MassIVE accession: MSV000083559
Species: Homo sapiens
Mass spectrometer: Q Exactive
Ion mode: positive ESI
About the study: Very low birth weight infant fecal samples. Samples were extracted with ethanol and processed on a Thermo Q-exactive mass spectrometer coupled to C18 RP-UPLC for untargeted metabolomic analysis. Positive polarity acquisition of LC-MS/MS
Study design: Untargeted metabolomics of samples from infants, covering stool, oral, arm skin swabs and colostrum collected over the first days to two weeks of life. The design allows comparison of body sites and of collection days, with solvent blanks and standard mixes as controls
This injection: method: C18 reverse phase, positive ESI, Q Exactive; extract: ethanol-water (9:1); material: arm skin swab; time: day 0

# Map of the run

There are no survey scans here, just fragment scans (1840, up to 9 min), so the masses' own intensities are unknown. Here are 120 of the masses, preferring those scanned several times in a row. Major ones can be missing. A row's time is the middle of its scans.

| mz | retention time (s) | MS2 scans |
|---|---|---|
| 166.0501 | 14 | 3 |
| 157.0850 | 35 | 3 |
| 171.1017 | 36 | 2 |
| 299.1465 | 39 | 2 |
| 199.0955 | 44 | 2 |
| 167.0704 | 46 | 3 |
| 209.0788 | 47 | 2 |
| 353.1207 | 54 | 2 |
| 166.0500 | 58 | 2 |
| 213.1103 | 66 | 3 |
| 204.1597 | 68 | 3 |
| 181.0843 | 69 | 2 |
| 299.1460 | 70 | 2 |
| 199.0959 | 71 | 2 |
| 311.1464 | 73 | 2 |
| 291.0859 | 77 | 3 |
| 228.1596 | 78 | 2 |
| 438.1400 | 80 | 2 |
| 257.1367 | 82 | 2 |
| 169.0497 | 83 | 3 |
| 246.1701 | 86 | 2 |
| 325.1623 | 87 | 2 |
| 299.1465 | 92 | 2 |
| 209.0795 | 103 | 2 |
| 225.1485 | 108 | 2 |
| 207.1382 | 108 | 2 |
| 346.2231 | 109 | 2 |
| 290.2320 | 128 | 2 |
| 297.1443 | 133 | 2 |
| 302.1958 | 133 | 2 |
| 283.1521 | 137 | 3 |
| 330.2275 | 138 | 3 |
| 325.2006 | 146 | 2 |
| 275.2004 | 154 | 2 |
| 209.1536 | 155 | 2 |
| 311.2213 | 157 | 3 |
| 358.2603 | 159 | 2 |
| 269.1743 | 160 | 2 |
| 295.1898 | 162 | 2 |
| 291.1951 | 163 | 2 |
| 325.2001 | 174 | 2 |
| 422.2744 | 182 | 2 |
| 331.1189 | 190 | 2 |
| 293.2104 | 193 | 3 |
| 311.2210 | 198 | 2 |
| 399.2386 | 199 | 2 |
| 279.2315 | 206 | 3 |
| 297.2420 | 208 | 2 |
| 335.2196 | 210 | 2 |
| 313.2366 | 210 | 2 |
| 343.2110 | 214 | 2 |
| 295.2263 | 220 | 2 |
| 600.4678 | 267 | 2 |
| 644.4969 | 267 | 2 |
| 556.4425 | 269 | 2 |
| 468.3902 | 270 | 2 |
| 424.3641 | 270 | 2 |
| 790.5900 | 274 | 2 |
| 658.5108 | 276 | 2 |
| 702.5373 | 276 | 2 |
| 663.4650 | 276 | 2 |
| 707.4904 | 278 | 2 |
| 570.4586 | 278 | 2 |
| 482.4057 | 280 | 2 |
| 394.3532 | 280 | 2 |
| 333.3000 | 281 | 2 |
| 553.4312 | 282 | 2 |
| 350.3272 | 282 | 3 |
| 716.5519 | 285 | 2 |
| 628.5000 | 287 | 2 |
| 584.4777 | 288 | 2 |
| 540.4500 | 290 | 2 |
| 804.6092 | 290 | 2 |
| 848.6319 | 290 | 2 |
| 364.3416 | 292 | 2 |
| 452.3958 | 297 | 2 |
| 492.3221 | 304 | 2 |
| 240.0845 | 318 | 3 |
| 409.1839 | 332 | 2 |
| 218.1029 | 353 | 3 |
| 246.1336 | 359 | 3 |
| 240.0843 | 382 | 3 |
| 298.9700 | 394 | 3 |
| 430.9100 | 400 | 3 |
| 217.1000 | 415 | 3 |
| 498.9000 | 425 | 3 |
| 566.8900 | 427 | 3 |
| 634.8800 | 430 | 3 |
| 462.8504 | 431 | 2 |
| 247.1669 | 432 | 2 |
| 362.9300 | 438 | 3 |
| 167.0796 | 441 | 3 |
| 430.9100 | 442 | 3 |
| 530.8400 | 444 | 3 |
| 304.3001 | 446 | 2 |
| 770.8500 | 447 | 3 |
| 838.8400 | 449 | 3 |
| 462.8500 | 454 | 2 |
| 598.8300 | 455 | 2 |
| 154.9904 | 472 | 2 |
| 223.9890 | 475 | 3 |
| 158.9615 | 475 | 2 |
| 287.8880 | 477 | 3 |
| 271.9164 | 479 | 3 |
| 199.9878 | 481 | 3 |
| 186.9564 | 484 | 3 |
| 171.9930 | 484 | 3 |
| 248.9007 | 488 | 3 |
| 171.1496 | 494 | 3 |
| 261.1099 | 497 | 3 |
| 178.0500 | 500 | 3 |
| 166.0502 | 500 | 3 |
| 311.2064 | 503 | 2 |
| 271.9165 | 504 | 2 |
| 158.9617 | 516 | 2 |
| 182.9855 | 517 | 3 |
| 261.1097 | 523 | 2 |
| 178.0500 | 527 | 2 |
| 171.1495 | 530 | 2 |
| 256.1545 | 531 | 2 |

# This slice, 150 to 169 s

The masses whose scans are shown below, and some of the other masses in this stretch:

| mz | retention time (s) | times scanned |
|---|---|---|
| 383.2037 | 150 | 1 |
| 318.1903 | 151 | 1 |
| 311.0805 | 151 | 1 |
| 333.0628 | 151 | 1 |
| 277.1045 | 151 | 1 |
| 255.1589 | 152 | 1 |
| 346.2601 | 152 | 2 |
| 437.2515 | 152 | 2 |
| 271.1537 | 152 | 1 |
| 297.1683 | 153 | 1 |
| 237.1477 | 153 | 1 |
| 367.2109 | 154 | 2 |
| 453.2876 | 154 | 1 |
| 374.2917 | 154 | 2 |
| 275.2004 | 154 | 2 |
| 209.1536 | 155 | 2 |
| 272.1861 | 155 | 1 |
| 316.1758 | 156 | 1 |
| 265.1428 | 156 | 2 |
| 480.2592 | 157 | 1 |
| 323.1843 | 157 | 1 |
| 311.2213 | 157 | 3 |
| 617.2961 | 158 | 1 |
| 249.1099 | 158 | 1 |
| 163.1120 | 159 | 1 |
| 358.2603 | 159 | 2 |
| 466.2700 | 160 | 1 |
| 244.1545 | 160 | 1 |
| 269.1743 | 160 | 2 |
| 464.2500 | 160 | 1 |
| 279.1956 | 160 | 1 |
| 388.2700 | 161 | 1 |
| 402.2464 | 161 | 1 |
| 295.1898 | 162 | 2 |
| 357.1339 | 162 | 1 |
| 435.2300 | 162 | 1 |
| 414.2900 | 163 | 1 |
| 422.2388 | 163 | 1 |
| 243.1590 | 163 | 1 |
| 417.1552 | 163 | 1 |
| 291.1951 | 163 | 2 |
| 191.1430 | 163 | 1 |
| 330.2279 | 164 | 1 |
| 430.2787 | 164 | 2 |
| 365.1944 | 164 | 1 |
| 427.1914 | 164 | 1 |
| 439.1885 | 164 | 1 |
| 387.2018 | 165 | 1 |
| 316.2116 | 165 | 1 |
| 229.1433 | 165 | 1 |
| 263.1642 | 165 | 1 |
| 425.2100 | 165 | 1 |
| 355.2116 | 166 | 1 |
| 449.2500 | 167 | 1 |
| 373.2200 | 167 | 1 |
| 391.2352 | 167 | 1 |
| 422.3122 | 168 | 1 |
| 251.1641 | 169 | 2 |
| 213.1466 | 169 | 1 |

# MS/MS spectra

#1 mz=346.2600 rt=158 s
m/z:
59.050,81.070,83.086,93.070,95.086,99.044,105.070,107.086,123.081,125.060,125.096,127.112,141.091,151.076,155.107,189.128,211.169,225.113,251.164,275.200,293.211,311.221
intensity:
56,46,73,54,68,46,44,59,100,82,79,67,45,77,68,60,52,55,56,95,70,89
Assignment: C18H36NO5+; most likely C18H32O5 as [M+NH4]+. No structure assigned. Confidence 0.79.
Fragment ions:
  59.050 C3H7O+
  81.070 C6H9+
  83.086 C6H11+
  93.070 C7H9+
  95.086 C7H11+
  99.044 C5H7O2+
  105.070 C8H9+
  107.086 C8H11+
  123.081 C8H11O+
  125.060 C7H9O2+
  125.096 C8H13O+
  127.112 C8H15O+
  141.091 C8H13O2+
  151.076 C9H11O2+
  155.107 C9H15O2+ (loss of C9H21NO3)
  189.128 C13H17O+
  211.169 C13H23O2+ (loss of C5H13NO3)
  251.164 C15H23O3+
  275.200 C18H27O2+
  293.211 C18H29O3+ (loss of 2 H2O + NH3)
  311.221 C18H31O4+ (loss of H2O + NH3)

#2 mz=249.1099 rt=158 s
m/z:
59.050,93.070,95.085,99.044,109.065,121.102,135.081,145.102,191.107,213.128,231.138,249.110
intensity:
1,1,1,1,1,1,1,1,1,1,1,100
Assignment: Best ion formula, uncertain: C12H18NaO4+. Confidence 0.73.
Fragment ions:
  59.050 C3H7O+ (loss of C9H11NaO3)
  93.070 C7H9+ (loss of C5H9NaO4)
  95.085 C7H11+ (loss of C5H7NaO4)
  99.044 C5H7O2+ (loss of C7H11NaO2)
  109.065 C7H9O+ (loss of C5H9NaO3)
  121.102 C9H13+ (loss of C3H5NaO4)
  135.081 C9H11O+ (loss of C3H7NaO3)
  145.102 C11H13+
  191.107 C12H15O2+
  249.110 C12H18NaO4+ precursor
Ranked candidates for C12H18O4 [M+Na]+:
  COC(=O)C1(CCC(C)=O)CCC(C)C1=O 0.12
  CC(=O)OC1C=C(C)CC2C1OOC2(C)C 0.05
  C=C(COC(C)=O)C1OC(=O)C(C)CC1C 0.04
  none of these 0.79

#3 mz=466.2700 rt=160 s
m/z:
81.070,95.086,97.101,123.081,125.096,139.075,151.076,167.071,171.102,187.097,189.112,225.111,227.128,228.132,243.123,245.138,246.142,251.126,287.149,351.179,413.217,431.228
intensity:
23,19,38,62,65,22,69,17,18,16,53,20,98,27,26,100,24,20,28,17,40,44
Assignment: Low-mass fragments fit 97.101 C7H13+, 95.086 C7H11+, 81.070 C6H9+.

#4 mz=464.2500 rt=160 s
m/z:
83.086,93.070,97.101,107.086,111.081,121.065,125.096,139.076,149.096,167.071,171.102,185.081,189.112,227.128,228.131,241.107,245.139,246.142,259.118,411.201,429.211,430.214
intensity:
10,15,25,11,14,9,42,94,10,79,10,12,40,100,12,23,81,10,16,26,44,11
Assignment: Best ion formula, uncertain: C21H38NO10+.
Fragment ions:
  83.086 C6H11+
  93.070 C7H9+
  97.101 C7H13+
  107.086 C8H11+
  111.081 C7H11O+
  121.065 C8H9O+
  125.096 C8H13O+
  139.076 C8H11O2+
  149.096 C10H13O+
  167.071 C9H11O3+
  171.102 C9H15O3+
  185.081 C9H13O4+
  189.112 C9H17O4+
  227.128 C12H19O4+
  241.107 C12H17O5+
  245.139 C12H21O5+
  259.118 C12H19O6+
  411.201 C21H31O8+ (loss of 2 H2O + NH3)
  429.211 C21H33O9+ (loss of H2O + NH3)

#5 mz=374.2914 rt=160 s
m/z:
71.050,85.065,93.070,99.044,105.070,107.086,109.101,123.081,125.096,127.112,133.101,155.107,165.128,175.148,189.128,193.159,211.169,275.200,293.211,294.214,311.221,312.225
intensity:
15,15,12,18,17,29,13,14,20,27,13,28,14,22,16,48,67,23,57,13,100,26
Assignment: Best ion formula, uncertain: C20H40NO5+. This scan alone may not settle the call. Confidence 0.85.
Fragment ions:
  71.050 C4H7O+
  85.065 C5H9O+
  93.070 C7H9+
  99.044 C5H7O2+
  105.070 C8H9+
  107.086 C8H11+
  109.101 C8H13+
  123.081 C8H11O+
  125.096 C8H13O+
  127.112 C8H15O+
  133.101 C10H13+
  155.107 C9H15O2+
  165.128 C11H17O+
  175.148 C13H19+
  189.128 C13H17O+
  193.159 C13H21O+
  211.169 C13H23O2+ (loss of C7H17NO3)
  275.200 C18H27O2+
  293.211 C18H29O3+
  311.221 C18H31O4+

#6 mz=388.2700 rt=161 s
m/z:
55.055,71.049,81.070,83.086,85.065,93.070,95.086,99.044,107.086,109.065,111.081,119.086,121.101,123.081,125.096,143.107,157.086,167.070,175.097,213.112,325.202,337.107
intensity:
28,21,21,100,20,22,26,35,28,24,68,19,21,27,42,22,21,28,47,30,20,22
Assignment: Ranked ion formulas (unconfirmed): C20H38NO6+, score 0.78. If C20H38NO6+: assigned product ions: 325.202 C18H29O5+, 213.112 C11H17O4+, 175.097 C8H15O4+, 167.070 C9H11O3+, 157.086 C8H13O3+, 143.107 C8H15O2+, 125.096 C8H13O+, 123.081 C8H11O+, 121.101 C9H13+, 119.086 C9H11+, 111.081 C7H11O+, 109.065 C7H9O+, 107.086 C8H11+, 99.044 C5H7O2+, 95.086 C7H11+, 93.070 C7H9+, 85.065 C5H9O+, 83.086 C6H11+, 81.070 C6H9+, 71.049 C4H7O+, 55.055 C4H7+.

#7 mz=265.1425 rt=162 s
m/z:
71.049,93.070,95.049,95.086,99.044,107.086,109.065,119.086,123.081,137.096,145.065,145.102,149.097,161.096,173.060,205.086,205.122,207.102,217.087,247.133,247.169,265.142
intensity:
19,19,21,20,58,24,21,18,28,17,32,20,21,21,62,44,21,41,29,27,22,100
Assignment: Composition C15H21O4+; not identified further. This scan alone may not settle the call. Confidence 0.97.
Fragment ions:
  71.049 C4H7O+ (loss of C11H14O3)
  93.070 C7H9+ (loss of C8H12O4)
  95.049 C6H7O+ (loss of C9H14O3)
  95.086 C7H11+ (loss of C8H10O4)
  99.044 C5H7O2+ (loss of C10H14O2)
  107.086 C8H11+ (loss of C7H10O4)
  109.065 C7H9O+ (loss of C8H12O3)
  119.086 C9H11+ (loss of C6H10O4)
  123.081 C8H11O+ (loss of C7H10O3)
  137.096 C9H13O+ (loss of C6H8O3)
  145.065 C10H9O+ (loss of C5H12O3)
  145.102 C11H13+ (loss of C4H8O4)
  149.097 C10H13O+ (loss of C5H8O3)
  161.096 C11H13O+ (loss of C4H8O3)
  205.086 C12H13O3+ (loss of C3H8O)
  205.122 C13H17O2+ (loss of C2H4O2)
  207.102 C12H15O3+ (loss of C3H6O)
  217.087 C13H13O3+
  247.133 C15H19O3+ (loss of H2O)
  265.142 C15H21O4+ precursor

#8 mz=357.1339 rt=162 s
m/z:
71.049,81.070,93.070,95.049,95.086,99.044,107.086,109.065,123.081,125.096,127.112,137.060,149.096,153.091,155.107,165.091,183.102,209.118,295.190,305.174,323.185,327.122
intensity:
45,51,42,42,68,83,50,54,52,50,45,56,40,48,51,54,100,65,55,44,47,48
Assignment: C20H21O6+; most likely C20H20O6 as [M+H]+. No structure assigned. This scan alone may not settle the call. Confidence 0.79.
Fragment ions:
  71.049 C4H7O+
  81.070 C6H9+
  93.070 C7H9+
  95.049 C6H7O+
  95.086 C7H11+
  99.044 C5H7O2+
  107.086 C8H11+
  109.065 C7H9O+
  123.081 C8H11O+
  125.096 C8H13O+
  127.112 C8H15O+
  137.060 C8H9O2+
  149.096 C10H13O+
  153.091 C9H13O2+
  155.107 C9H15O2+
  165.091 C10H13O2+ (loss of C10H8O4)
  183.102 C10H15O3+ (loss of C10H6O3)
  209.118 C12H17O3+ (loss of C8H4O3)
  327.122 C19H19O5+ (loss of CH2O)
Ranked candidates for C20H20O6 [M+H]+:
  Balanophonin, COc1cc(C2Oc3c(OC)cc(C=CC=O)cc3C2CO)ccc1O 0.23
  none of these 0.77

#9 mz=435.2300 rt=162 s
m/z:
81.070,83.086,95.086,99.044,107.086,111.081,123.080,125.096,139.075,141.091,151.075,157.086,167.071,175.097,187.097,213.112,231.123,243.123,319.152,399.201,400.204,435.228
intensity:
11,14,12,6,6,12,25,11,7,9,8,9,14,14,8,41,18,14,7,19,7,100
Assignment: Best ion formula, uncertain: C26H36KO3+. Another ion of the same compound would help confirm this. Confidence 0.88.
Fragment ions:
  81.070 C6H9+
  83.086 C6H11+
  95.086 C7H11+
  99.044 C5H7O2+
  107.086 C8H11+
  111.081 C7H11O+
  123.080 C8H11O+
  125.096 C8H13O+
  139.075 C8H11O2+
  141.091 C8H13O2+
  151.075 C9H11O2+
  157.086 C8H13O3+
  167.071 C9H11O3+
  435.228 C26H36KO3+ precursor

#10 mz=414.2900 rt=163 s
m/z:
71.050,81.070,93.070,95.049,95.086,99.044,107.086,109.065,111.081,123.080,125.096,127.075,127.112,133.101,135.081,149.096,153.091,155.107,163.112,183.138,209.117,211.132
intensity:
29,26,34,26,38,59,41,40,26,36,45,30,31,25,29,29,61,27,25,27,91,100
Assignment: Low-mass fragments fit 155.107 C9H15O2+, 149.096 C10H13O+, 133.101 C10H13+, 127.112 C8H15O+, 111.081 C7H11O+, 109.065 C7H9O+, 107.086 C8H11+, 95.086 C7H11+, 93.070 C7H9+, 81.070 C6H9+, 71.050 C4H7O+.

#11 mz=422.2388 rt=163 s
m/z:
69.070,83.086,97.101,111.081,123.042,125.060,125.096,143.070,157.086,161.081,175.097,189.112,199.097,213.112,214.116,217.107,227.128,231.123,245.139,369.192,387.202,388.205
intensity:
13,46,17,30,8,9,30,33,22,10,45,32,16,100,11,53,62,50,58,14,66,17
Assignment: Best ion formula, uncertain: C19H36NO9+.
Fragment ions:
  69.070 C5H9+
  83.086 C6H11+
  97.101 C7H13+
  111.081 C7H11O+
  125.060 C7H9O2+
  125.096 C8H13O+
  143.070 C7H11O3+
  157.086 C8H13O3+
  161.081 C7H13O4+
  175.097 C8H15O4+
  189.112 C9H17O4+
  199.097 C10H15O4+
  213.112 C11H17O4+
  217.107 C10H17O5+
  227.128 C12H19O4+ (loss of C7H17NO5)
  231.123 C11H19O5+ (loss of C8H17NO4)
  245.139 C12H21O5+ (loss of C7H15NO4)
  369.192 C19H29O7+ (loss of 2 H2O + NH3)
  387.202 C19H31O8+ (loss of H2O + NH3)

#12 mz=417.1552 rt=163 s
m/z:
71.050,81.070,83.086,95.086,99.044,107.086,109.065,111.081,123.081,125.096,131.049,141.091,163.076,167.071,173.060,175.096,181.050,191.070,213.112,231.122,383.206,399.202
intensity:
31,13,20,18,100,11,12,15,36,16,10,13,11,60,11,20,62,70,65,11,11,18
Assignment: Composition C22H25O8+; not identified further. This scan alone may not settle the call. Confidence 0.91.
Fragment ions:
  71.050 C4H7O+
  81.070 C6H9+
  83.086 C6H11+
  95.086 C7H11+
  99.044 C5H7O2+
  107.086 C8H11+
  109.065 C7H9O+
  111.081 C7H11O+
  123.081 C8H11O+
  125.096 C8H13O+
  131.049 C9H7O+
  141.091 C8H13O2+
  163.076 C10H11O2+
  167.071 C9H11O3+
  173.060 C11H9O2+
  175.096 C8H15O4+
  181.050 C9H9O4+
  191.070 C11H11O3+
  213.112 C11H17O4+
  231.122 C11H19O5+ (loss of C11H6O3)

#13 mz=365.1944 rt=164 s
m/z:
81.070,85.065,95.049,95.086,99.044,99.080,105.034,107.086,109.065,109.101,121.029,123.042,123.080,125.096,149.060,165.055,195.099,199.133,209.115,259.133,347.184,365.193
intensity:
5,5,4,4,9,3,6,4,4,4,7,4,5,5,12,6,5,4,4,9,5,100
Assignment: Precursor loses H2O to 347.184. Low-mass fragments fit 125.096 C8H13O+, 109.101 C8H13+, 107.086 C8H11+, 95.086 C7H11+, 85.065 C5H9O+, 81.070 C6H9+. Ranked ion formulas (unconfirmed): C18H30NaO6+, score 0.31. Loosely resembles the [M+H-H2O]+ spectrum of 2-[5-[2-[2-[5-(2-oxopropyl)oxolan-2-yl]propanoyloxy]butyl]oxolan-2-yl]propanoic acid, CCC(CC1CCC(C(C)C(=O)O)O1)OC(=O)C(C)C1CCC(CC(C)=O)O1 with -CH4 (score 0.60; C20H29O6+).

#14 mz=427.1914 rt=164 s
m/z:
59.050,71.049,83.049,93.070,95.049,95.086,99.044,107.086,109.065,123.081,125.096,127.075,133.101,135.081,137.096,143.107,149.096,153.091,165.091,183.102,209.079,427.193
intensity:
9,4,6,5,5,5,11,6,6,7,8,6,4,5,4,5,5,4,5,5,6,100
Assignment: Ranked ion formulas (unconfirmed): C28H27O4+, score 0.51; C16H31N2O11+, score 0.18; C23H32NaO4S+, score 0.10. If C28H27O4+: assigned ions: 183.102 C10H15O3+, 165.091 C10H13O2+, 153.091 C9H13O2+, 149.096 C10H13O+, 143.107 C8H15O2+, 137.096 C9H13O+, 135.081 C9H11O+, 133.101 C10H13+, 127.075 C7H11O2+, 125.096 C8H13O+, 123.081 C8H11O+, 109.065 C7H9O+, 107.086 C8H11+, 99.044 C5H7O2+, 95.086 C7H11+, 95.049 C6H7O+, 93.070 C7H9+, 83.049 C5H7O+, 71.049 C4H7O+, 59.050 C3H7O+.

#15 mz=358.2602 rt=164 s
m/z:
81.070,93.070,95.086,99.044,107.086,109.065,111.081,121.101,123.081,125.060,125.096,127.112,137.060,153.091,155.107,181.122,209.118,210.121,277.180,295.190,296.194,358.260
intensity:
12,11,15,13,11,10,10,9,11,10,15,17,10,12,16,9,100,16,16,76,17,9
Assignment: Best ion formula, uncertain: C19H36NO5+. Confidence 0.64.
Fragment ions:
  81.070 C6H9+
  93.070 C7H9+
  95.086 C7H11+
  99.044 C5H7O2+
  107.086 C8H11+
  109.065 C7H9O+
  111.081 C7H11O+
  121.101 C9H13+
  123.081 C8H11O+
  125.060 C7H9O2+
  125.096 C8H13O+
  127.112 C8H15O+
  137.060 C8H9O2+
  153.091 C9H13O2+
  155.107 C9H15O2+
  181.122 C11H17O2+ (loss of C8H19NO3)
  277.180 C17H25O3+
  295.190 C17H27O4+
  358.260 C19H36NO5+ precursor

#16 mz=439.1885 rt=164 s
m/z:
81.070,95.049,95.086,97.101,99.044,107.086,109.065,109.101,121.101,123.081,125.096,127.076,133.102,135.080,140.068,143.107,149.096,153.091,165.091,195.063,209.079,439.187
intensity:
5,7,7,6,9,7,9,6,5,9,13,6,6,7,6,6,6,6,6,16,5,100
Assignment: Low-mass fragments fit 149.096 C10H13O+, 133.102 C10H13+, 127.076 C7H11O2+, 123.081 C8H11O+, 121.101 C9H13+, 109.101 C8H13+, 109.065 C7H9O+, 107.086 C8H11+, 97.101 C7H13+, 95.086 C7H11+, 81.070 C6H9+. Ranked ion formulas (unconfirmed): C27H28NaO4+, score 0.12.

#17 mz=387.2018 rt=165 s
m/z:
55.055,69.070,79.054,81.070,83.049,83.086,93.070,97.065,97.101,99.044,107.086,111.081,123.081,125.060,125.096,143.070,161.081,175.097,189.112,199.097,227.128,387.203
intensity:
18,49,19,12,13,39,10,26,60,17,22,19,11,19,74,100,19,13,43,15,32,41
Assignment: C19H31O8+; most likely C19H30O8 as [M+H]+. No structure assigned. Confidence 0.78.
Fragment ions:
  55.055 C4H7+
  69.070 C5H9+
  79.054 C6H7+
  81.070 C6H9+
  83.049 C5H7O+
  83.086 C6H11+
  93.070 C7H9+
  97.065 C6H9O+
  97.101 C7H13+
  99.044 C5H7O2+
  107.086 C8H11+
  111.081 C7H11O+
  123.081 C8H11O+
  125.060 C7H9O2+
  125.096 C8H13O+
  143.070 C7H11O3+
  161.081 C7H13O4+
  175.097 C8H15O4+
  189.112 C9H17O4+ (loss of C10H14O4)
  199.097 C10H15O4+ (loss of C9H16O4)
  227.128 C12H19O4+ (loss of C7H12O4)
  387.203 C19H31O8+ precursor

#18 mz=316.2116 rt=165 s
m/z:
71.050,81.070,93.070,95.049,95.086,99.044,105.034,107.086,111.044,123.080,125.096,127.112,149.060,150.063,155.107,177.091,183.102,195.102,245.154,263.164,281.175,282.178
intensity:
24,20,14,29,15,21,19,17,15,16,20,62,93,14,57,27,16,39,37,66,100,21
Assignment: C16H30NO5+; most likely C16H26O5 as [M+NH4]+. No structure assigned. Confidence 0.76.
Fragment ions:
  71.050 C4H7O+
  81.070 C6H9+
  93.070 C7H9+
  95.049 C6H7O+
  95.086 C7H11+
  99.044 C5H7O2+
  105.034 C7H5O+
  107.086 C8H11+
  111.044 C6H7O2+
  123.080 C8H11O+ (loss of C8H19NO4)
  125.096 C8H13O+ (loss of C8H17NO4)
  127.112 C8H15O+ (loss of C8H15NO4)
  149.060 C9H9O2+
  155.107 C9H15O2+ (loss of C7H15NO3)
  183.102 C10H15O3+ (loss of C6H15NO2)
  245.154 C16H21O2+
  263.164 C16H23O3+ (loss of 2 H2O + NH3)
  281.175 C16H25O4+ (loss of H2O + NH3)

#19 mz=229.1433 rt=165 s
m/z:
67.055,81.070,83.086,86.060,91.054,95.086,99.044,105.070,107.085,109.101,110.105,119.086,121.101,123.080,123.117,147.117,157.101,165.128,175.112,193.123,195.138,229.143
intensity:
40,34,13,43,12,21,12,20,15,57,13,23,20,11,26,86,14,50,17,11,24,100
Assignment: A weak lead: FA 12:2;O2, C12H20O4, [M+H]+. Confidence 0.67.
Fragment ions:
  67.055 C5H7+ (loss of C7H14O4)
  81.070 C6H9+ (loss of C6H12O4)
  83.086 C6H11+ (loss of C6H10O4)
  91.054 C7H7+
  95.086 C7H11+ (loss of C5H10O4)
  99.044 C5H7O2+ (loss of C7H14O2)
  105.070 C8H9+
  107.085 C8H11+ (loss of C4H10O4)
  109.101 C8H13+ (loss of C4H8O4)
  119.086 C9H11+
  121.101 C9H13+ (loss of C3H8O4)
  123.080 C8H11O+ (loss of C4H10O3)
  123.117 C9H15+ (loss of C3H6O4)
  147.117 C11H15+
  157.101 C12H13+
  165.128 C11H17O+ (loss of CH2O2 + H2O)
  175.112 C12H15O+ (loss of 3 H2O)
  193.123 C12H17O2+ (loss of 2 H2O)
  229.143 C12H21O4+ precursor

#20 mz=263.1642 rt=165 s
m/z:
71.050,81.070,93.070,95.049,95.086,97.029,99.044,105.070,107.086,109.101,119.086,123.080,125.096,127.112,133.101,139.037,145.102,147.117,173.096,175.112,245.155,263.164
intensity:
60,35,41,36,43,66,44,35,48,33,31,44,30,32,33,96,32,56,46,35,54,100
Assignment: Comes out with scan 18, and together they fit one molecule, C16H26O5, as [M+NH4]+ there and [M+H-2H2O]+ here. That would make the ion C16H23O3+.
Fragment ions:
  71.050 C4H7O+ (loss of C12H16O2)
  81.070 C6H9+ (loss of C10H14O3)
  93.070 C7H9+ (loss of C9H14O3)
  95.049 C6H7O+ (loss of C10H16O2)
  95.086 C7H11+ (loss of C9H12O3)
  97.029 C5H5O2+ (loss of C11H18O)
  99.044 C5H7O2+ (loss of C11H16O)
  105.070 C8H9+ (loss of C8H14O3)
  107.086 C8H11+ (loss of C8H12O3)
  109.101 C8H13+ (loss of C8H10O3)
  119.086 C9H11+ (loss of C7H12O3)
  123.080 C8H11O+ (loss of C8H12O2)
  125.096 C8H13O+ (loss of C8H10O2)
  127.112 C8H15O+ (loss of C8H8O2)
  133.101 C10H13+ (loss of C6H10O3)
  145.102 C11H13+ (loss of C5H10O3)
  147.117 C11H15+ (loss of C5H8O3)
  173.096 C12H13O+ (loss of C4H10O2)
  175.112 C12H15O+ (loss of C4H8O2)
  263.164 C16H23O3+ precursor

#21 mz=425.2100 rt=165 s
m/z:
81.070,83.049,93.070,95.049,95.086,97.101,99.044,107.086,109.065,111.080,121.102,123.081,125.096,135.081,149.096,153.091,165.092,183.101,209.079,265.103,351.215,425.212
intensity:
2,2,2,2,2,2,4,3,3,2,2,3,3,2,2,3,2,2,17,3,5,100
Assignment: Low-mass fragments fit 149.096 C10H13O+, 123.081 C8H11O+, 121.102 C9H13+, 107.086 C8H11+, 97.101 C7H13+, 95.086 C7H11+, 93.070 C7H9+, 83.049 C5H7O+, 81.070 C6H9+.

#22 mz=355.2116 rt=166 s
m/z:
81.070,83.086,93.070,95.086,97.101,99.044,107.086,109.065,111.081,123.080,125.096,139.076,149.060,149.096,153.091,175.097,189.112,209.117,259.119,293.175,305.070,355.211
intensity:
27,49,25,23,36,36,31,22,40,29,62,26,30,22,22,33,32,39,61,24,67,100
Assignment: Best ion formula, uncertain: C19H31O6+. Confidence 0.77.
Fragment ions:
  81.070 C6H9+
  83.086 C6H11+
  93.070 C7H9+
  95.086 C7H11+
  97.101 C7H13+
  99.044 C5H7O2+
  107.086 C8H11+
  109.065 C7H9O+
  111.081 C7H11O+
  123.080 C8H11O+
  125.096 C8H13O+
  139.076 C8H11O2+
  149.060 C9H9O2+
  149.096 C10H13O+
  153.091 C9H13O2+
  175.097 C8H15O4+ (loss of C11H16O2)
  189.112 C9H17O4+ (loss of C10H14O2)
  209.117 C12H17O3+ (loss of C7H14O3)
  259.119 C12H19O6+ (loss of C7H12)
  293.175 C17H25O4+ (loss of C2H6O2)
  355.211 C19H31O6+ precursor

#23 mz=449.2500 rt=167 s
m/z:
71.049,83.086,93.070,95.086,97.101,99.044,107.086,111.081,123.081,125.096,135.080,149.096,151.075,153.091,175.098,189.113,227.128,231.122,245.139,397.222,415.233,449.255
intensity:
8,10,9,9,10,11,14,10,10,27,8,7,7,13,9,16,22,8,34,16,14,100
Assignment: Low-mass fragments fit 123.081 C8H11O+, 111.081 C7H11O+, 107.086 C8H11+, 97.101 C7H13+, 95.086 C7H11+, 93.070 C7H9+, 83.086 C6H11+, 71.049 C4H7O+. Ranked ion formulas (unconfirmed): C20H37N2O9+, score 0.47; C23H38NaO7+, score 0.13.

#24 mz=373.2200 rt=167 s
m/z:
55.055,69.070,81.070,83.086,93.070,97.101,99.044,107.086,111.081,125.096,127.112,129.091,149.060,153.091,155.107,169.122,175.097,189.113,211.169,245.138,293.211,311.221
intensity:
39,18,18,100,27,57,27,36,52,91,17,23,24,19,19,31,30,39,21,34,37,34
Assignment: C19H33O7+; most likely C19H32O7 as [M+H]+. No structure assigned. Confidence 0.71.
Fragment ions:
  55.055 C4H7+
  69.070 C5H9+
  81.070 C6H9+
  83.086 C6H11+
  93.070 C7H9+
  97.101 C7H13+
  99.044 C5H7O2+
  107.086 C8H11+
  111.081 C7H11O+
  125.096 C8H13O+
  127.112 C8H15O+
  129.091 C7H13O2+
  149.060 C9H9O2+
  153.091 C9H13O2+
  155.107 C9H15O2+
  169.122 C10H17O2+
  175.097 C8H15O4+ (loss of C11H18O3)
  189.113 C9H17O4+ (loss of C10H16O3)
  211.169 C13H23O2+ (loss of C6H10O5)
  245.138 C12H21O5+ (loss of C7H12O2)
  293.211 C18H29O3+ (loss of CH4O4)
  311.221 C18H31O4+ (loss of CH2O3)

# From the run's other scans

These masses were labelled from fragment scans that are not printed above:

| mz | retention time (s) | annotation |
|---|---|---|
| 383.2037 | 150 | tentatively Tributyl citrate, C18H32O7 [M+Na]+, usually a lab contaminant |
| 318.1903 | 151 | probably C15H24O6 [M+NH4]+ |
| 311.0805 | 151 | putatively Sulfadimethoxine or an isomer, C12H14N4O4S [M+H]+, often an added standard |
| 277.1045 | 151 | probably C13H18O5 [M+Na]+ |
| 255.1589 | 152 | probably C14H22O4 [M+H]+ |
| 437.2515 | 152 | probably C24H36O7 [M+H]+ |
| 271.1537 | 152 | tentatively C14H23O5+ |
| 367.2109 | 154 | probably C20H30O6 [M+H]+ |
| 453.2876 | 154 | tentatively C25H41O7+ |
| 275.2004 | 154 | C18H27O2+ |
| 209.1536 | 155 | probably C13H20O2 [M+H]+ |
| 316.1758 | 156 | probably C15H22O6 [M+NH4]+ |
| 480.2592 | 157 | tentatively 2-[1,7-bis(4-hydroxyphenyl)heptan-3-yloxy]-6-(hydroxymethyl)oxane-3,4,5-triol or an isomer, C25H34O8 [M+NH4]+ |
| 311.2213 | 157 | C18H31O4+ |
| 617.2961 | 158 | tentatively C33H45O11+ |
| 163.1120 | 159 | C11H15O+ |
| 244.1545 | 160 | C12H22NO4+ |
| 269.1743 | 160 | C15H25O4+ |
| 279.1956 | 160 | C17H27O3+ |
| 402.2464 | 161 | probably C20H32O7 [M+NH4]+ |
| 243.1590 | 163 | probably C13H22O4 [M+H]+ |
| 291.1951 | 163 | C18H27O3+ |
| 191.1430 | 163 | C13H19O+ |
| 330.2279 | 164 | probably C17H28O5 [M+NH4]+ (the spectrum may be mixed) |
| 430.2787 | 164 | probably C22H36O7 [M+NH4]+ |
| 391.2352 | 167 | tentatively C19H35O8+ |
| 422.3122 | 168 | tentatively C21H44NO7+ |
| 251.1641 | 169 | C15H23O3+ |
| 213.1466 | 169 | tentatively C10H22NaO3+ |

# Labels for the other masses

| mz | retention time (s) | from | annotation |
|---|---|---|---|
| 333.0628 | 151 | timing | probably [M+Na]+ of the molecule that gives 311.0805 (putatively Sulfadimethoxine or an isomer), often an added standard |
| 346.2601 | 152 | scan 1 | probably C18H32O5 [M+NH4]+ |
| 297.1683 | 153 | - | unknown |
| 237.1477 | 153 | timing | probably [M+H-H2O]+ of the molecule that gives 255.1589 (C14H22O4) |
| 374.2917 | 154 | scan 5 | tentatively C20H40NO5+ |
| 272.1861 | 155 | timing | probably [M+NH4]+ of the molecule that gives 255.1589 (C14H22O4) |
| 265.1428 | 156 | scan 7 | probably C15H21O4+ |
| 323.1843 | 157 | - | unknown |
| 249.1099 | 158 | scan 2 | tentatively C12H18NaO4+ |
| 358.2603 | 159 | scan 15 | tentatively C19H36NO5+ |
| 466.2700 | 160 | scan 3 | unknown |
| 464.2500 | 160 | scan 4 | tentatively C21H38NO10+ |
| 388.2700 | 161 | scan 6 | unknown |
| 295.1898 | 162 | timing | probably [M+H-H2O]+ of the molecule that gives 330.2279 (C17H28O5) |
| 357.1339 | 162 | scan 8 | probably C20H20O6 [M+H]+ |
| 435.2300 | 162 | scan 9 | tentatively C26H36KO3+ |
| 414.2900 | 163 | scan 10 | unknown |
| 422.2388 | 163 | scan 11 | tentatively C19H36NO9+ |
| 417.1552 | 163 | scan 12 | probably C22H25O8+ |
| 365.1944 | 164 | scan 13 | unknown |
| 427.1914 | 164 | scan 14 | unknown |
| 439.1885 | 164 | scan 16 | unknown |
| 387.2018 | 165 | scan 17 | probably C19H30O8 [M+H]+ |
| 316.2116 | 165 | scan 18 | probably C16H26O5 [M+NH4]+ |
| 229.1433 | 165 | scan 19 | tentatively FA 12:2;O2, C12H20O4 [M+H]+ |
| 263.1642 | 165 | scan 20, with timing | probably [M+H-2H2O]+ of the molecule that gives 316.2116 (C16H26O5) |
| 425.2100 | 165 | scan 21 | unknown |
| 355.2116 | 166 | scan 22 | tentatively C19H31O6+ |
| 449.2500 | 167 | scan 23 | unknown |
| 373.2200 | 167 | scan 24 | probably C19H32O7 [M+H]+ |

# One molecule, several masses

- At 151 s, 2 masses probably come from one molecule, putatively Sulfadimethoxine or an isomer (C12H14N4O4S), often an added standard: 311.0805 [M+H]+ and 333.0628 [M+Na]+.
- At 152 s, 3 masses probably come from one molecule, C14H22O4: 255.1589 [M+H]+, 272.1861 [M+NH4]+ and 237.1477 [M+H-H2O]+.
- At 164 s, 2 masses probably come from one molecule, C17H28O5: 330.2279 [M+NH4]+ and 295.1898 [M+H-H2O]+.
- At 165 s, 2 masses probably come from one molecule, C16H26O5: 316.2116 [M+NH4]+ and 263.1642 [M+H-2H2O]+.